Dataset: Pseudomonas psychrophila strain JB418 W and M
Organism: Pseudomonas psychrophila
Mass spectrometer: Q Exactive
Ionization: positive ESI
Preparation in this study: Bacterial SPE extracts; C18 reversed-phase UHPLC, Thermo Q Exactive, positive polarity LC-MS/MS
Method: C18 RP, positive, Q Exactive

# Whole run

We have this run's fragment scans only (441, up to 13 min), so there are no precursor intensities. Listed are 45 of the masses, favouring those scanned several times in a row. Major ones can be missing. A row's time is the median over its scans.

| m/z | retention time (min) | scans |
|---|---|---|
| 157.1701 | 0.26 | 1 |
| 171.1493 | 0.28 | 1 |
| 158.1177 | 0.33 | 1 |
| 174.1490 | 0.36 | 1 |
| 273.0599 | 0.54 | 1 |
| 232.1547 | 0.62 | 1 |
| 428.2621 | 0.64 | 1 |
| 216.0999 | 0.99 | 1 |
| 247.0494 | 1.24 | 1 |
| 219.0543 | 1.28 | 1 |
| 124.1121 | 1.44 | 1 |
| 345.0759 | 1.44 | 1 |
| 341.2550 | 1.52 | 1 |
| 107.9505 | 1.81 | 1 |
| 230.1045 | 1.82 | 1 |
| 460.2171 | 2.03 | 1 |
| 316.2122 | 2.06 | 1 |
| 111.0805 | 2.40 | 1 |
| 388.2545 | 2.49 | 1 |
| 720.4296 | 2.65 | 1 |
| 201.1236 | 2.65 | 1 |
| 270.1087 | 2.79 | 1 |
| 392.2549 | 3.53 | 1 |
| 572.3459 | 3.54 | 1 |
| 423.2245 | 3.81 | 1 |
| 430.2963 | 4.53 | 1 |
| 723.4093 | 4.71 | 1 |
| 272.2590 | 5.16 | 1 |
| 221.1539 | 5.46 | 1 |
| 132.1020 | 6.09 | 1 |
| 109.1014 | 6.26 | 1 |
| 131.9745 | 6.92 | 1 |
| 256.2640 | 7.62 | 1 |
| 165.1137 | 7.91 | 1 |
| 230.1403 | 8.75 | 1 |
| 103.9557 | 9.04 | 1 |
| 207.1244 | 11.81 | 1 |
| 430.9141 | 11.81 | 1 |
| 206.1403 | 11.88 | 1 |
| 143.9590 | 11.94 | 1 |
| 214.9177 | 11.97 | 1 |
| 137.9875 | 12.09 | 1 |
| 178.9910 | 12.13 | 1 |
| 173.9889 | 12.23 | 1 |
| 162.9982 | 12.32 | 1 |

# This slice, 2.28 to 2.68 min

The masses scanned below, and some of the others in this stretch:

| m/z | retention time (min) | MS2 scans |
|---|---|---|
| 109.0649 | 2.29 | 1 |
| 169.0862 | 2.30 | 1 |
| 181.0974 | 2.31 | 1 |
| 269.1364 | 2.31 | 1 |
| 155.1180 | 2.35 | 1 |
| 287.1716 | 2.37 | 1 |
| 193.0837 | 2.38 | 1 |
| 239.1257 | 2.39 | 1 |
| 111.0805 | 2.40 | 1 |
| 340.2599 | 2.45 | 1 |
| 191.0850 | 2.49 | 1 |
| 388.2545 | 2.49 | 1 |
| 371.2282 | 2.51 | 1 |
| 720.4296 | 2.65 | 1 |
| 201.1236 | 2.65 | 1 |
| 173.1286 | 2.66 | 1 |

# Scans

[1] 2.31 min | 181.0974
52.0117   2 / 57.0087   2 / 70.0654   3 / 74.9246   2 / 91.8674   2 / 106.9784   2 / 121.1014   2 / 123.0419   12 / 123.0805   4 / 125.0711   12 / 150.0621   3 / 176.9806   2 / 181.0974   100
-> Low-mass fragments fit 125.0711 C6H9N2O+, 123.0805 C8H11O+, 70.0654 C4H8N+. Often a marker: 70.0654 (proline immonium); isomers are possible.

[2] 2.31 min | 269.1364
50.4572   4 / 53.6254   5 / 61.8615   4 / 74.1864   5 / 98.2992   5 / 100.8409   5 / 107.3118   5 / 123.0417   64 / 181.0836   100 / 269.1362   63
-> Assigned ions: 181.0836 C8H14NaO3+, 123.0417 C5H8NaO2+. Best ion formula, uncertain: C12H22NaO5+. (p = 0.67)

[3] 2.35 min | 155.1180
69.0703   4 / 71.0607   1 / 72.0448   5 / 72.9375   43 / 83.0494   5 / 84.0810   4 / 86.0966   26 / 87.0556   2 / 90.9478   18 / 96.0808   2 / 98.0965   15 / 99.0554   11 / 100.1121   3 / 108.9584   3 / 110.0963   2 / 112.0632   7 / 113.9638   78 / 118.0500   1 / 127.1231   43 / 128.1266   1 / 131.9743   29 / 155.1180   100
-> Composition C8H15N2O+; not identified further. A better scan would help confirm this.

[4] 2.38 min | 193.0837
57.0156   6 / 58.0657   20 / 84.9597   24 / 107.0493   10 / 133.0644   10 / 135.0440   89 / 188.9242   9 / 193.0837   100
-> Composition C9H14NaO3+; not identified further. Another ion of the same compound would help confirm this.

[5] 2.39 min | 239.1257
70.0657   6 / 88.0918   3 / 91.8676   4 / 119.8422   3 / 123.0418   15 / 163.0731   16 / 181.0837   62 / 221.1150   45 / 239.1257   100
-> Assigned ions: 221.1150 C11H18NaO3+, 181.0837 C8H14NaO3+, 163.0731 C8H12NaO2+, 123.0418 C5H8NaO2+. Likely formula C11H20O4 ([M+Na]+, ion C11H20NaO4+). (p = 0.89)

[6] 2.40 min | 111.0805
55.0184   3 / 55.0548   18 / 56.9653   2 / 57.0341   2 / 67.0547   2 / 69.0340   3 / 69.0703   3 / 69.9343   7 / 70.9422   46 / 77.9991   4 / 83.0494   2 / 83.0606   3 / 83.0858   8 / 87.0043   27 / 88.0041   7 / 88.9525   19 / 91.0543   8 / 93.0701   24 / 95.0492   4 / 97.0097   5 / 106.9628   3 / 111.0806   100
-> Peaks explained: 93.0701 C7H9+, 55.0548 C4H7+. Composition C7H11O+; not identified further.

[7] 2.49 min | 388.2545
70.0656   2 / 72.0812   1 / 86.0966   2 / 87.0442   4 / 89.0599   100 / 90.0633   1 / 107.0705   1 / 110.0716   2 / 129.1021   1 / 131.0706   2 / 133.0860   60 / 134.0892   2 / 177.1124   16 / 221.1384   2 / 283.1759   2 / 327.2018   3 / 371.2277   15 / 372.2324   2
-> Fragment formulas: 133.0860 C6H13O3+, 89.0599 C4H9O2+. Likely Octaethylene glycol, OCCOCCOCCOCCOCCOCCOCCOCCO (C16H34O9, [M+NH4]+). (p = 0.90).
Ranked candidates for C16H34O9 [M+NH4]+:
- Octaethylene glycol, OCCOCCOCCOCCOCCOCCOCCOCCO, p=0.90
- something else, p=0.10

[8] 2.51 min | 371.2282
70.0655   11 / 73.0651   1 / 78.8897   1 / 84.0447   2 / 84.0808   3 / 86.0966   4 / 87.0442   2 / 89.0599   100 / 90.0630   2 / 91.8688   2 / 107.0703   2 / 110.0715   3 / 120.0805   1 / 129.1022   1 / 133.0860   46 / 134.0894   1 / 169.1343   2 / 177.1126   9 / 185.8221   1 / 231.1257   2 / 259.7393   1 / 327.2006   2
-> Comes out with scan 7, and the two masses fit one molecule, C16H34O9, as [M+NH4]+ there and [M+H]+ here. Going by this scan only: Low-mass fragments fit 133.0860 C6H13O3+, 89.0599 C4H9O2+, 70.0655 C4H8N+. Often a marker: 133.0860 (polyethylene glycol unit), 89.0599 (polyethylene glycol unit); isomers are possible.

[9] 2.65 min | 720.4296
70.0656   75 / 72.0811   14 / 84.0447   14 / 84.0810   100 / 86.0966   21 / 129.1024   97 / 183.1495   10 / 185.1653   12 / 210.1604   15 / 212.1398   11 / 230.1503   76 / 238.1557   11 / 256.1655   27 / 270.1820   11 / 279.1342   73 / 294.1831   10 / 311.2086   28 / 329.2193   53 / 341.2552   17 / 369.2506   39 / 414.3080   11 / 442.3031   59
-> Fragment formulas: 129.1024 C6H13N2O+, 84.0810 C5H10N+. Tentatively CCC(C)C(NC(=O)C(NC(=O)C(CCCCN)NC(=O)C(N)C(C)O)C(C)C)C(=O)N1CCCC1C(=O)NC(Cc1ccc(O)cc1)C(=O)O or a related isomer (C35H57N7O9, [M+H]+). (p = 0.52). Likely class: Carboxylic acids and derivatives.
Ranked candidates for C35H57N7O9 [M+H]+:
- CCC(C)C(NC(=O)C(NC(=O)C(CCCCN)NC(=O)C(N)C(C)O)C(C)C)C(=O)N1CCCC1C(=O)NC(Cc1ccc(O)cc1)C(=O)O, p=0.14
- something else, p=0.86

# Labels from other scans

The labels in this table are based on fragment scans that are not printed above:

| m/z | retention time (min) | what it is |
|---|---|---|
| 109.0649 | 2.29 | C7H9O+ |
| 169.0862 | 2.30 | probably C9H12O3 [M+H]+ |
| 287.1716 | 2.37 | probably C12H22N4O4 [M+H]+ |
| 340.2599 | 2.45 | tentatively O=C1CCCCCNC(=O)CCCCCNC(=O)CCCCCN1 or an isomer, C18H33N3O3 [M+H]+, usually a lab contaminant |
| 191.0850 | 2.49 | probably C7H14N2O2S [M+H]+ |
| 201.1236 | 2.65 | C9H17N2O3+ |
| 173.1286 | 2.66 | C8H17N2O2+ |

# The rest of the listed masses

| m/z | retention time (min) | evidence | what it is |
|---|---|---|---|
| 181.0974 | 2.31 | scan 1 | unassigned |
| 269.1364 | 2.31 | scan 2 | tentatively C12H22NaO5+ |
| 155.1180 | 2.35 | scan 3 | probably C8H15N2O+ |
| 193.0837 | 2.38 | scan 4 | probably C9H14NaO3+ |
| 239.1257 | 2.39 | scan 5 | probably C11H20O4 [M+Na]+ |
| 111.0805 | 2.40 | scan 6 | probably C7H11O+ |
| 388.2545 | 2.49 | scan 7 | likely Octaethylene glycol, C16H34O9 [M+NH4]+, usually a lab contaminant |
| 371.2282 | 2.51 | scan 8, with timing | probably [M+H]+ of the molecule that gives 388.2545 (likely Octaethylene glycol), usually a lab contaminant |
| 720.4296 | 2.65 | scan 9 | tentatively CCC(C)C(NC(=O)C(NC(=O)C(CCCCN)NC(=O)C(N)C(C)O)C(C)C)C(=O)N1CCCC1C(=O)NC(Cc1ccc(O)cc1)C(=O)O or an isomer, C35H57N7O9 [M+H]+ |

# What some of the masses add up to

- At 2.49 min, 2 masses probably come from one molecule, likely Octaethylene glycol (C16H34O9), usually a lab contaminant: 388.2545 [M+NH4]+ and 371.2282 [M+H]+.